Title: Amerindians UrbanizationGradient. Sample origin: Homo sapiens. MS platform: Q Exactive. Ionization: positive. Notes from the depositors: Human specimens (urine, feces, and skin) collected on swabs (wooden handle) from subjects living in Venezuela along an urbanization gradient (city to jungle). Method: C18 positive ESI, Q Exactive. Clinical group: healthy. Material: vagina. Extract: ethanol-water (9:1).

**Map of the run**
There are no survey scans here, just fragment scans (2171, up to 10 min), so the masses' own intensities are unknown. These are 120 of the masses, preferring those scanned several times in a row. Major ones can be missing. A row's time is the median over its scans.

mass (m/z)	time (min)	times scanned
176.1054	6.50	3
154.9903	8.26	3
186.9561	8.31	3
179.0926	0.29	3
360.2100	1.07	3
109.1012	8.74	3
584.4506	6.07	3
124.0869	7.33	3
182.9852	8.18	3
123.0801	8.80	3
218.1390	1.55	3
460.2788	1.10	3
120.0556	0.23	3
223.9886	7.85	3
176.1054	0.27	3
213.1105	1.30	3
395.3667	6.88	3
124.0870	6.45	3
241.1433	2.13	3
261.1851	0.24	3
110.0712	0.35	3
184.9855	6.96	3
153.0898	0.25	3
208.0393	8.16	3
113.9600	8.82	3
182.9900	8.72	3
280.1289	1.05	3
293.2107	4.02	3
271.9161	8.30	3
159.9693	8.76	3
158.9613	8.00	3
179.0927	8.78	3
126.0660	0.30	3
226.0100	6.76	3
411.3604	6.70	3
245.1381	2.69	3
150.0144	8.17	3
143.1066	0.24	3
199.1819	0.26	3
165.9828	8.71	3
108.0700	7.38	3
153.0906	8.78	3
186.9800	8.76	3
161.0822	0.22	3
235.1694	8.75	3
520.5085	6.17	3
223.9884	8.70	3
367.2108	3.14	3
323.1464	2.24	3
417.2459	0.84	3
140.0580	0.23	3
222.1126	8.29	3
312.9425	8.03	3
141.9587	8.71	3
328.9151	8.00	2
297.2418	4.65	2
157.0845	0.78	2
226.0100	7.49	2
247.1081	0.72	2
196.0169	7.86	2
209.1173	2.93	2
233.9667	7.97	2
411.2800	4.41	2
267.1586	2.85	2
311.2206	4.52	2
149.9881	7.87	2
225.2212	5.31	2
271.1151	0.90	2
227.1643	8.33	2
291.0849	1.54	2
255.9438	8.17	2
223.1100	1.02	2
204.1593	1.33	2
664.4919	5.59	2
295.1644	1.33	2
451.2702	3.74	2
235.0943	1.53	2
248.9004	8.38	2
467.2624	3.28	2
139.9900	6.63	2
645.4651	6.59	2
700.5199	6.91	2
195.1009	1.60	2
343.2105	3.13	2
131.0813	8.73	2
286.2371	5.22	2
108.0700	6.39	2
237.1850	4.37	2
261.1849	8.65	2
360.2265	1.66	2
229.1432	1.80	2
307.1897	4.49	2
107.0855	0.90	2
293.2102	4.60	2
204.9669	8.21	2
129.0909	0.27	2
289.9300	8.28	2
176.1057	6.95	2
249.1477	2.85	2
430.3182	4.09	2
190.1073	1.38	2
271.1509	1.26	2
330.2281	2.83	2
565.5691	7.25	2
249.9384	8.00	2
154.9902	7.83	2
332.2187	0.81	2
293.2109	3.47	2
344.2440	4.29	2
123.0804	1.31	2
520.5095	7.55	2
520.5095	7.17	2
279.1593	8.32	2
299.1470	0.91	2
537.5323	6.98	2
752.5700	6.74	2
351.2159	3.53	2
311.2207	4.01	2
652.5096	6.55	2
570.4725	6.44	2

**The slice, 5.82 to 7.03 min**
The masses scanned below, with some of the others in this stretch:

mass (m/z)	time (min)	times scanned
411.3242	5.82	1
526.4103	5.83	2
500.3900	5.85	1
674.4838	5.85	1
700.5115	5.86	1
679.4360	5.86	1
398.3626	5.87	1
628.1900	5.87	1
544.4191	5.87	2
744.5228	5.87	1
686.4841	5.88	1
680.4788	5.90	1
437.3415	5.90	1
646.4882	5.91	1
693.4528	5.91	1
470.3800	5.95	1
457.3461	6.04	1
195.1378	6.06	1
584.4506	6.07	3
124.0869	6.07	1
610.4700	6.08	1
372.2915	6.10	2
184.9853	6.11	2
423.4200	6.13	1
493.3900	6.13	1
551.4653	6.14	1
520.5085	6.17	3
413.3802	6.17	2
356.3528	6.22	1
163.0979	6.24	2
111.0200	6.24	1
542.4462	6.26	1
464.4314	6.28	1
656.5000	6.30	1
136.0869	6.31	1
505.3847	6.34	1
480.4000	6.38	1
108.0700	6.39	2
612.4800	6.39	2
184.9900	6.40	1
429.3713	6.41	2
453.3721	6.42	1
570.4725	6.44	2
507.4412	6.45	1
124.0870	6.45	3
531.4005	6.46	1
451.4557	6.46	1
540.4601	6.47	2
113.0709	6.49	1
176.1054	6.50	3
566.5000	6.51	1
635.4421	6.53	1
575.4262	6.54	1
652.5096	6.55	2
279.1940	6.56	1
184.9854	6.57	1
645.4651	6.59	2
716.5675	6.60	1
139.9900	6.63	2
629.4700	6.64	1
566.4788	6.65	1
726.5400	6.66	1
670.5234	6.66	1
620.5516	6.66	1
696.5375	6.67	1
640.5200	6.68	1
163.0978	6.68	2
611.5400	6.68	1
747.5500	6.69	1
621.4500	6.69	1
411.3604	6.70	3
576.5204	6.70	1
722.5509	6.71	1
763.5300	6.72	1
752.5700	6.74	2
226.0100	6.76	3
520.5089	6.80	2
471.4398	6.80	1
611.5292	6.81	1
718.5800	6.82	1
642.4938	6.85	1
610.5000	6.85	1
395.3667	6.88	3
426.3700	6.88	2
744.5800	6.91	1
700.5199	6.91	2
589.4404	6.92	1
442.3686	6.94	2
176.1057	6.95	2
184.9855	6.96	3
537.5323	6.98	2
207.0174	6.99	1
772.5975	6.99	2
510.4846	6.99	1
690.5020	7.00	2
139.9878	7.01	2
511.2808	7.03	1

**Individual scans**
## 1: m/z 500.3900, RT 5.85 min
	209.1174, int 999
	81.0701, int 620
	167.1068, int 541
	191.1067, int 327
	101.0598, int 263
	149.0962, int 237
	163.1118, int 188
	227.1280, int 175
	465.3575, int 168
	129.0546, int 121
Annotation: Fragments with one fitting formula: 81.0701 C6H9+. Formula: undetermined. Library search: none.

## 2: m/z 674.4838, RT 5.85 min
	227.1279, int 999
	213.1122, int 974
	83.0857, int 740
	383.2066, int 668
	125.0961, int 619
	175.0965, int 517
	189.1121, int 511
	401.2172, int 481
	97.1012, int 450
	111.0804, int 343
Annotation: Ion formula probably C36H68NO10+.
Peaks:
- 401.2172 C20H33O8+
- 227.1279 C12H19O4+
- 213.1122 C11H17O4+
- 189.1121 C9H17O4+
- 175.0965 C8H15O4+
- 111.0804 C7H11O+
- 97.1012 C7H13+
- 83.0857 C6H11+

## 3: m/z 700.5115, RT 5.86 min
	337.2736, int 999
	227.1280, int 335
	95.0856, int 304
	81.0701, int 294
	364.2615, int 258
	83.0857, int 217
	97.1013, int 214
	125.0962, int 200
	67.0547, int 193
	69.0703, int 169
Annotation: Fragments with one fitting formula: 97.1013 C7H13+, 95.0856 C7H11+, 83.0857 C6H11+, 81.0701 C6H9+, 69.0703 C5H9+, 67.0547 C5H7+. Formula candidates: C42H70NO7+, score 0.29. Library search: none.

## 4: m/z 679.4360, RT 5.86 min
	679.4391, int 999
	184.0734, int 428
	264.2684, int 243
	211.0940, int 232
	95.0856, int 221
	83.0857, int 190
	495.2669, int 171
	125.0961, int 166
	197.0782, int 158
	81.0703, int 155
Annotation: Fragments with one fitting formula: 95.0856 C7H11+, 83.0857 C6H11+, 81.0703 C6H9+. Formula: undetermined. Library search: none.

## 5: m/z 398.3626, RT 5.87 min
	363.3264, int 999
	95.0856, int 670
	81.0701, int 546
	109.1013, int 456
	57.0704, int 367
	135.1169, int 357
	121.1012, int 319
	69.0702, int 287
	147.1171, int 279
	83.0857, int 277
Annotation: Ion formula probably C24H48NO3+. Confidence 0.77.
Peaks:
- 363.3264 C24H43O2+ (H2O + NH3 lost)
- 147.1171 C11H15+
- 135.1169 C10H15+
- 109.1013 C8H13+
- 95.0856 C7H11+
- 83.0857 C6H11+
- 81.0701 C6H9+
- 69.0702 C5H9+
- 57.0704 C4H9+

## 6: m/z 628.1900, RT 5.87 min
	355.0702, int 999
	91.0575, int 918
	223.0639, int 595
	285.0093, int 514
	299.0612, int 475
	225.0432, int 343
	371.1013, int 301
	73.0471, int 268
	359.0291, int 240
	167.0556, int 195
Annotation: Likely siloxane background ion. Confidence 0.95.

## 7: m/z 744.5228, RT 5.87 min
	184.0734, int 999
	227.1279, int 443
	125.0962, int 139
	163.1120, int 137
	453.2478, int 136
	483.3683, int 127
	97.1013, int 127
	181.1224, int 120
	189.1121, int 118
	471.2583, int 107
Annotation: Fragments with one fitting formula: 97.1013 C7H13+. Formula: undetermined. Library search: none.

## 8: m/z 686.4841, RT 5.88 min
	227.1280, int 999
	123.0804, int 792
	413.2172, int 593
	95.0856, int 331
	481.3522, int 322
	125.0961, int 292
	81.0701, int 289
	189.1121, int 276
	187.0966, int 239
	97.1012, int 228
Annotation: Ion formula probably C37H68NO10+.
Peaks:
- 481.3522 C28H49O6+
- 413.2172 C21H33O8+
- 227.1280 C12H19O4+
- 189.1121 C9H17O4+
- 187.0966 C9H15O4+
- 97.1012 C7H13+
- 95.0856 C7H11+
- 81.0701 C6H9+

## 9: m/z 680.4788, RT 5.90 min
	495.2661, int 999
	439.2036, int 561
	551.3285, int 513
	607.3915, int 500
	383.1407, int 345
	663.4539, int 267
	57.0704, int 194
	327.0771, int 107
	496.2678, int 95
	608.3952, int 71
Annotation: Likely Tris(2,4-di-tert-butylphenyl)phosphate, CC(C)(C)c1ccc(OP(=O)(Oc2ccc(C(C)(C)C)cc2C(C)(C)C)Oc2ccc(C(C)(C)C)cc2C(C)(C)C)c(C(C)(C)C)c1 (C42H63O4P, [M+NH4]+). Confidence 0.84. Class: Organic phosphoric acids and derivatives.
Structure candidates for C42H63O4P [M+NH4]+, most likely first:
- Tris(2,4-di-tert-butylphenyl)phosphate, CC(C)(C)c1ccc(OP(=O)(Oc2ccc(C(C)(C)C)cc2C(C)(C)C)Oc2ccc(C(C)(C)C)cc2C(C)(C)C)c(C(C)(C)C)c1, p=84%
- none of these, p=16%
Peaks:
- 663.4539 C42H64O4P+ (NH3 lost)
- 607.3915 C38H56O4P+ (C4H11N lost)
- 551.3285 C34H48O4P+ (C8H19N lost)
- 495.2661 C30H40O4P+ (C12H27N lost)
- 439.2036 C26H32O4P+
- 383.1407 C22H24O4P+
- 327.0771 C18H16O4P+
- 57.0704 C4H9+ (*C(C)(C)C)

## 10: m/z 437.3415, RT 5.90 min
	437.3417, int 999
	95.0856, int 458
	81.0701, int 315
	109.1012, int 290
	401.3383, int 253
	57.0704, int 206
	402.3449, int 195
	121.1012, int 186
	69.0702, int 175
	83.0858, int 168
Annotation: Ion formula probably C30H45O2+. Confidence 0.77.
Peaks:
- 437.3417 C30H45O2+ (precursor)
- 109.1012 C8H13+
- 95.0856 C7H11+
- 83.0858 C6H11+
- 81.0701 C6H9+
- 69.0702 C5H9+
- 57.0704 C4H9+

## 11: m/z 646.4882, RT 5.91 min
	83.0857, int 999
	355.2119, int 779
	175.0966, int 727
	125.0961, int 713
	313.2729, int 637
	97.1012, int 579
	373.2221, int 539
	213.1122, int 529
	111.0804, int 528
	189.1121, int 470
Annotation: Ion formula probably C35H68NO9+.
Peaks:
- 373.2221 C19H33O7+
- 355.2119 C19H31O6+
- 313.2729 C19H37O3+
- 213.1122 C11H17O4+
- 189.1121 C9H17O4+
- 175.0966 C8H15O4+
- 111.0804 C7H11O+
- 97.1012 C7H13+
- 83.0857 C6H11+

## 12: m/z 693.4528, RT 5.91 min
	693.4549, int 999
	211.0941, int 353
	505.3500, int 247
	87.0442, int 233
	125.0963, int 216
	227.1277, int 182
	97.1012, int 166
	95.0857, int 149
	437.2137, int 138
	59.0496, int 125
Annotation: Fragments with one fitting formula: 97.1012 C7H13+, 95.0857 C7H11+, 87.0442 C4H7O2+, 59.0496 C3H7O+. Formula: undetermined. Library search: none.

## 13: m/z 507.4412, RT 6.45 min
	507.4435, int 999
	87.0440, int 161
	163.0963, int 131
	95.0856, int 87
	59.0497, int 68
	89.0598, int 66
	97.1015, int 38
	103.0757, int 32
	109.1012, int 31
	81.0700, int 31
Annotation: Formula candidates: C32H59O4+, score 0.82. If C32H59O4+: peaks explained: 163.0963 C7H15O4+, 109.1012 C8H13+, 103.0757 C5H11O2+, 97.1015 C7H13+, 95.0856 C7H11+, 87.0440 C4H7O2+, 81.0700 C6H9+, 59.0497 C3H7O+. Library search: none.

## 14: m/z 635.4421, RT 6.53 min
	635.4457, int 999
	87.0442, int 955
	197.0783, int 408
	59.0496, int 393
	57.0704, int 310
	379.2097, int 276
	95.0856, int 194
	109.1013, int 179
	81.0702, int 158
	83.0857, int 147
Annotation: Fragments with one fitting formula: 109.1013 C8H13+, 95.0856 C7H11+, 87.0442 C4H7O2+, 83.0857 C6H11+, 81.0702 C6H9+, 59.0496 C3H7O+, 57.0704 C4H9+. Formula: undetermined. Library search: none.

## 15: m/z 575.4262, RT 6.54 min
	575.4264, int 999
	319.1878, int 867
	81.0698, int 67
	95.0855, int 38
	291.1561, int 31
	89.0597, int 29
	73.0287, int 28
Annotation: Ion C33H60NaO6+, likely [M+Na]+ of C33H60O6; structure open. Confidence 0.95.
Peaks:
- 575.4264 C33H60NaO6+ (precursor)
- 319.1878 C17H28NaO4+
- 95.0855 C7H11+
- 81.0698 C6H9+

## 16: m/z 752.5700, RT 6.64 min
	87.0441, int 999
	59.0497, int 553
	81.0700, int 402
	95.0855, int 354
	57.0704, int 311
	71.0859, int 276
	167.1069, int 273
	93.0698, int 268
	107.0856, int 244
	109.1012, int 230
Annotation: Fragments with one fitting formula: 109.1012 C8H13+, 107.0856 C8H11+, 95.0855 C7H11+, 93.0698 C7H9+, 87.0441 C4H7O2+, 81.0700 C6H9+, 71.0859 C5H11+, 59.0497 C3H7O+, 57.0704 C4H9+. Formula candidates: C43H78NO9+, score 0.22. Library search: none.

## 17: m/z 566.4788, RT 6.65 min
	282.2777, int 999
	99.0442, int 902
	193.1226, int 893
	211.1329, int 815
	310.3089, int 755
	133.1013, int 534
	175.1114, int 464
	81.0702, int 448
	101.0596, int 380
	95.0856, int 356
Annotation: Fragments with one fitting formula: 95.0856 C7H11+, 81.0702 C6H9+. Formula: undetermined. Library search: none.

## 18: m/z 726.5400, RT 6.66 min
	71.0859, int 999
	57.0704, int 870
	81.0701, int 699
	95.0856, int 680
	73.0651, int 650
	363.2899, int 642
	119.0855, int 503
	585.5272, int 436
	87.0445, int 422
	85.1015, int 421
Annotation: Likely the lipid PE O-36:4 (C41H76NO7P, [M+H]+). This scan alone may not settle the call. Confidence 0.72.
Peaks:
- 585.5272 C39H69O3+ (C2H8NO4P lost)
- 363.2899 C23H39O3+
- 119.0855 C9H11+
- 95.0856 C7H11+
- 87.0445 C4H7O2+
- 85.1015 C6H13+
- 81.0701 C6H9+
- 73.0651 C4H9O+
- 71.0859 C5H11+
- 57.0704 C4H9+

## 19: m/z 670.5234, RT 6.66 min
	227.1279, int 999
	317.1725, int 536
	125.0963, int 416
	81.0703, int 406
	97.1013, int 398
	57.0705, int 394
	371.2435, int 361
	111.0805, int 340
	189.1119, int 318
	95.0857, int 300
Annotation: Ion formula probably C38H72NO8+. This ion alone may not settle the call. Confidence 0.62.
Peaks:
- 371.2435 C20H35O6+
- 227.1279 C12H19O4+
- 189.1119 C9H17O4+
- 111.0805 C7H11O+
- 97.1013 C7H13+
- 95.0857 C7H11+
- 81.0703 C6H9+
- 57.0705 C4H9+

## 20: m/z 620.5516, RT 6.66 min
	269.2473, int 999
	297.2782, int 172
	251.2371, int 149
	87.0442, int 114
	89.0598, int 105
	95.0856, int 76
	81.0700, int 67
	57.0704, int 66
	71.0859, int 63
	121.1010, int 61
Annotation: Fragments with one fitting formula: 95.0856 C7H11+, 89.0598 C4H9O2+, 87.0442 C4H7O2+, 81.0700 C6H9+, 71.0859 C5H11+, 57.0704 C4H9+. Formula: undetermined. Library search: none.

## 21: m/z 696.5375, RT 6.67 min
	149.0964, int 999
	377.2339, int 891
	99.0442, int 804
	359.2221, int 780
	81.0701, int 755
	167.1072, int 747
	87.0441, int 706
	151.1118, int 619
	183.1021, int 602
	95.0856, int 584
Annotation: Fragments with one fitting formula: 149.0964 C10H13O+, 95.0856 C7H11+, 87.0441 C4H7O2+, 81.0701 C6H9+. Formula candidates: C40H74NO8+, score 0.34. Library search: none.

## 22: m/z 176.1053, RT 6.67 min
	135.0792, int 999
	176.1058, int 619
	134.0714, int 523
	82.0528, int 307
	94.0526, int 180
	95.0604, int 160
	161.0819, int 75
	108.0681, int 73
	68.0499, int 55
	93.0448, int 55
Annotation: Ion formula probably C9H15NNaO+. This ion alone may not settle the call.

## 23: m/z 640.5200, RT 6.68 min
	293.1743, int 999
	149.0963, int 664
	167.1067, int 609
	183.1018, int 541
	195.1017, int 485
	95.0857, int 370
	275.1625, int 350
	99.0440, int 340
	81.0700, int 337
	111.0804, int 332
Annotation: Fragments with one fitting formula: 95.0857 C7H11+, 81.0700 C6H9+. Formula: undetermined. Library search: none.

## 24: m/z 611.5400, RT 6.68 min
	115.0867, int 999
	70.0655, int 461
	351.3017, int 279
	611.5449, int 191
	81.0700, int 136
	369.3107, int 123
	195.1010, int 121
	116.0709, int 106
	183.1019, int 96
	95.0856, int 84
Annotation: Ion C36H71N2O5+, likely [M+H]+ of C36H70N2O5; structure open. Confidence 0.91. Class: Carboxylic acids and derivatives.
Structure candidates for C36H70N2O5 [M+H]+, most likely first:
- CCCCCCCCCCCCCC(CC(=O)NC(CCCN)C(=O)O)OC(=O)CCCCCCCCCCCC(C)C (in silico), p=9%
- NAOrn 15:0/16:0, CCCCCCCCCCCCCCC(=O)OC(CCCCCCCC)CCCCCCC(=O)NC(CCCN)C(=O)O, p=5%
- CC(C)CCCCCCCCCCCC(=O)OC(CCCCCCCCCCC(C)C)CC(=O)NC(CCCN)C(=O)O (in silico), p=3%
- none of these, p=83%
Peaks:
- 369.3107 C21H41N2O3+
- 351.3017 C21H39N2O2+
- 195.1010 C11H15O3+
- 183.1019 C10H15O3+
- 116.0709 C5H10NO2+
- 115.0867 C5H11N2O+
- 95.0856 C7H11+
- 81.0700 C6H9+
- 70.0655 C4H8N+

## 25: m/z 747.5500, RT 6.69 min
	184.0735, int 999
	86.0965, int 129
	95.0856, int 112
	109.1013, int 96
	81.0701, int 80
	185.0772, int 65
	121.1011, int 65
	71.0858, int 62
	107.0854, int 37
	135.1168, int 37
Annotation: Fragments with one fitting formula: 109.1013 C8H13+, 95.0856 C7H11+, 86.0965 C5H12N+, 81.0701 C6H9+, 71.0858 C5H11+. Formula: undetermined. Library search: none.

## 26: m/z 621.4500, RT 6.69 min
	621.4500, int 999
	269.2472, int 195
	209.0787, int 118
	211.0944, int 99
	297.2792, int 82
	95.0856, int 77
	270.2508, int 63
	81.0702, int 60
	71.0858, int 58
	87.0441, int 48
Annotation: Ion formula probably C38H62NaO5+. This ion alone may not settle the call. Confidence 0.75.
Peaks:
- 621.4500 C38H62NaO5+ (precursor)
- 297.2792 C19H37O2+
- 269.2472 C17H33O2+
- 211.0944 C9H16NaO4+
- 209.0787 C9H14NaO4+
- 95.0856 C7H11+
- 87.0441 C4H7O2+
- 81.0702 C6H9+
- 71.0858 C5H11+

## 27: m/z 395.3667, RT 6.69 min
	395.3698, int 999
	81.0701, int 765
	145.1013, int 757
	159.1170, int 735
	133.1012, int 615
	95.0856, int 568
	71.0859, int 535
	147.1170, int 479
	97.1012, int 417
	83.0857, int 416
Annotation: Ion C29H47+, likely [M+H-2H2O]+ of C29H50O2; structure open. Confidence 0.86. Class: Steroids and steroid derivatives.
Peaks:
- 395.3698 C29H47+ (precursor)
- 159.1170 C12H15+
- 147.1170 C11H15+
- 145.1013 C11H13+
- 97.1012 C7H13+
- 95.0856 C7H11+
- 83.0857 C6H11+
- 81.0701 C6H9+
- 71.0859 C5H11+

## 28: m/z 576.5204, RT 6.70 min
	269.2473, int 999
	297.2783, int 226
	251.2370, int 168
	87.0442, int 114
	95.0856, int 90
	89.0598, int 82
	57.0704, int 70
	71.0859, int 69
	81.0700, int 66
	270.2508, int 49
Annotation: Formula candidates: C33H70NO6+, score 0.65. If right, neutral C33H66O6, [M+NH4]+. If C33H70NO6+: assigned ions: 297.2783 C19H37O2+, 269.2473 C17H33O2+, 251.2370 C17H31O+, 95.0856 C7H11+, 87.0442 C4H7O2+, 81.0700 C6H9+, 71.0859 C5H11+, 57.0704 C4H9+. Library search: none.

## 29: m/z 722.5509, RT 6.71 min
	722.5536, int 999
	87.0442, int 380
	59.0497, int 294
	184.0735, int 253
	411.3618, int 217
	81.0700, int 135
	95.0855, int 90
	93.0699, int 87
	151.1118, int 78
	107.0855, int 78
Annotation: Fragments with one fitting formula: 107.0855 C8H11+, 95.0855 C7H11+, 93.0699 C7H9+, 87.0442 C4H7O2+, 81.0700 C6H9+, 59.0497 C3H7O+. Formula candidates: C41H76N3O5S+, score 0.18. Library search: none.

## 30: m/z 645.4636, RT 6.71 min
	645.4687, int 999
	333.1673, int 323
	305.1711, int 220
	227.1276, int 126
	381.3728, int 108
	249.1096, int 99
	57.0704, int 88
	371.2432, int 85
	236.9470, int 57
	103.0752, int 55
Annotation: Fragments with one fitting formula: 57.0704 C4H9+. Formula: undetermined. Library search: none.

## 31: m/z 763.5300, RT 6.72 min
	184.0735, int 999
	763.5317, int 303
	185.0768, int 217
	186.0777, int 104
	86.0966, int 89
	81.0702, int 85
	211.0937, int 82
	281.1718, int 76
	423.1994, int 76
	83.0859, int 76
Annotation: Fragments with one fitting formula: 86.0966 C5H12N+, 83.0859 C6H11+, 81.0702 C6H9+. Formula: undetermined. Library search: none.

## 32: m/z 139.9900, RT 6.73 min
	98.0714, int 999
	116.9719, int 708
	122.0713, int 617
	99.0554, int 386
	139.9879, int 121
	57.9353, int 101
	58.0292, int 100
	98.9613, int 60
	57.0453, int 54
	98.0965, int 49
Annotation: Formula: undetermined. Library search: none.

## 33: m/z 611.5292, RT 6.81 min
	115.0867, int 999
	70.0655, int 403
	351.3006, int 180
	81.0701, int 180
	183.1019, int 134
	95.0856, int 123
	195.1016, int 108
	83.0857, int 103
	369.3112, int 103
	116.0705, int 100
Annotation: Fragments with one fitting formula: 116.0705 C5H10NO2+, 115.0867 C5H11N2O+, 95.0856 C7H11+, 83.0857 C6H11+, 81.0701 C6H9+, 70.0655 C4H8N+. Possible markers: 70.0655 (proline immonium). Formula: undetermined. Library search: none.

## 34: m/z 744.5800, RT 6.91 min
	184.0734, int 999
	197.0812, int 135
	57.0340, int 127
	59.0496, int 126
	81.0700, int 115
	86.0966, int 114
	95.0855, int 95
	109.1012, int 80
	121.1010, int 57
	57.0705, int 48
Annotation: Fragments with one fitting formula: 109.1012 C8H13+, 95.0855 C7H11+, 86.0966 C5H12N+, 81.0700 C6H9+, 59.0496 C3H7O+, 57.0340 C3H5O+. Formula: undetermined. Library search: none.

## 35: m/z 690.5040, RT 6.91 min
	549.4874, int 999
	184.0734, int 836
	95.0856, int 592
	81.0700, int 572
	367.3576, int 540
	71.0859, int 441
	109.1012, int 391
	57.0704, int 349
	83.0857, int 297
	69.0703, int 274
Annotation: The ion is C37H73NO8P+. Confidence 0.97. Class: Glycerophospholipids.
Peaks:
- 549.4874 C35H65O4+ (C2H8NO4P lost)
- 367.3576 C24H47O2+
- 184.0734 C5H15NO4P+
- 109.1012 C8H13+
- 95.0856 C7H11+
- 83.0857 C6H11+
- 81.0700 C6H9+
- 71.0859 C5H11+
- 69.0703 C5H9+
- 57.0704 C4H9+

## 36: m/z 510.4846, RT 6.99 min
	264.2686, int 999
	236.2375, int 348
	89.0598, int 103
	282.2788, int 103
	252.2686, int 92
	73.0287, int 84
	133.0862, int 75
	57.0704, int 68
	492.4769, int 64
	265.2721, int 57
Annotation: A weak lead: Cer 32:1;O2, C32H63NO3, [M+H]+. Confidence 0.55.
Peaks:
- 492.4769 C32H62NO2+ (H2O lost)
- 282.2788 C18H36NO+
- 264.2686 C18H34N+
- 252.2686 C17H34N+
- 236.2375 C16H30N+
- 73.0287 C3H5O2+
- 57.0704 C4H9+

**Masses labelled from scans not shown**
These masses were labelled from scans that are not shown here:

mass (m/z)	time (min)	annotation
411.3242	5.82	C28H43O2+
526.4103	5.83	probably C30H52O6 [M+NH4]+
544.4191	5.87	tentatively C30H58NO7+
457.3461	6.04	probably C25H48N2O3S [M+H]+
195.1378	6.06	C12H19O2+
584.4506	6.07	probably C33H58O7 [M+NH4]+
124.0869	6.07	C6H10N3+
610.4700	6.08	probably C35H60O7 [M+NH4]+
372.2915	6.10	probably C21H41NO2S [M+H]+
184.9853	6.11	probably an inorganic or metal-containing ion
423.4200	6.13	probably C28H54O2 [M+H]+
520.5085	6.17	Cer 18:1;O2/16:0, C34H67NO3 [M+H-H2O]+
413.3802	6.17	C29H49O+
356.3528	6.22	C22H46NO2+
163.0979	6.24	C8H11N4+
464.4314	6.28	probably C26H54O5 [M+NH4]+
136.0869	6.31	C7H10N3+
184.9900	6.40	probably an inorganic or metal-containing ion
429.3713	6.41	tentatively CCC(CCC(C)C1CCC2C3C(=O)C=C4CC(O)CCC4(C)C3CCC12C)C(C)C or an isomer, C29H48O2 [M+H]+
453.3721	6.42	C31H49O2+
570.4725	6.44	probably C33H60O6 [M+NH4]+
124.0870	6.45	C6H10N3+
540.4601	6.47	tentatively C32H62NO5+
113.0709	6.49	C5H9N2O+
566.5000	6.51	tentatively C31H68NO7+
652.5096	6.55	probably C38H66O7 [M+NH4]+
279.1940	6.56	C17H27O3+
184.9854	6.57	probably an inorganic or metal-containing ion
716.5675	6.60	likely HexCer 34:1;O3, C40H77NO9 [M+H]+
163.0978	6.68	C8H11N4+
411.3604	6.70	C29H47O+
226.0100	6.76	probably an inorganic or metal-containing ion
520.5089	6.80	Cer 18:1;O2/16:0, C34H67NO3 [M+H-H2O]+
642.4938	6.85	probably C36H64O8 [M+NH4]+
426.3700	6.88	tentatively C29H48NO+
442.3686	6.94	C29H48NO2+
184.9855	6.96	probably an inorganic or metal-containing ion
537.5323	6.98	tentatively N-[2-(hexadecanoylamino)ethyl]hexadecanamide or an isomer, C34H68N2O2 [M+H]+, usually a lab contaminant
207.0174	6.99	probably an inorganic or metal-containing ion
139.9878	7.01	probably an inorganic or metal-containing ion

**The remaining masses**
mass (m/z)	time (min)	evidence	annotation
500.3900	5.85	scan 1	no label
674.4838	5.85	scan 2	tentatively C36H68NO10+
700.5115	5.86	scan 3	no label
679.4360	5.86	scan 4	no label
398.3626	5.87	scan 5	tentatively C24H48NO3+
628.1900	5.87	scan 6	probably a siloxane background ion
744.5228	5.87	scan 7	no label
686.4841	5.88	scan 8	tentatively C37H68NO10+
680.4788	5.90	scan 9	likely Tris(2,4-di-tert-butylphenyl)phosphate, C42H63O4P [M+NH4]+, usually a lab contaminant
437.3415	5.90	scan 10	tentatively C30H45O2+
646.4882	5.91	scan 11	tentatively C35H68NO9+
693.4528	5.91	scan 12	no label
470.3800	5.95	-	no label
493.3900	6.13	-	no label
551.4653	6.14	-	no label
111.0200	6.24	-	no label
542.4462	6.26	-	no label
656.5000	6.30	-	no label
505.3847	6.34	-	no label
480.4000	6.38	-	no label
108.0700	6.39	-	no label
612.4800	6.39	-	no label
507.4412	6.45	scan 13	no label
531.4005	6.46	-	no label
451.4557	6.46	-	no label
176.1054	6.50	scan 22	tentatively C9H15NNaO+
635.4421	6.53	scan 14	no label
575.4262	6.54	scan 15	probably C33H60O6 [M+Na]+
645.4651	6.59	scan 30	no label
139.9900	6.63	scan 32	no label
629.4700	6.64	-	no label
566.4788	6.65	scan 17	no label
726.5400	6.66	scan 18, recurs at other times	likely PE O-36:4, C41H76NO7P [M+H]+ (perhaps background, or a peak's tail)
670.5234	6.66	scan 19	tentatively C38H72NO8+
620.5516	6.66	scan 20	no label
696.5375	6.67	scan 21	no label
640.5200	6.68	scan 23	no label
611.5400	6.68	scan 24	probably C36H70N2O5 [M+H]+
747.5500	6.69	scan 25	no label
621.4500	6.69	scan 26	tentatively C38H62NaO5+
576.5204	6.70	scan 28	no label
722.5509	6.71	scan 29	no label
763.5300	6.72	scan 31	no label
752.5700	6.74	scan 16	no label
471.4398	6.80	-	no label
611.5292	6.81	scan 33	no label
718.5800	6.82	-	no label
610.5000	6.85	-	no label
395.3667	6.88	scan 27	probably C29H50O2 [M+H-2H2O]+
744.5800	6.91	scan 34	no label
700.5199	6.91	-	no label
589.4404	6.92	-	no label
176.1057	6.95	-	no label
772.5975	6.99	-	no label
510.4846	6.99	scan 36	tentatively Cer 32:1;O2, C32H63NO3 [M+H]+
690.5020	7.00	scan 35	C37H73NO8P+
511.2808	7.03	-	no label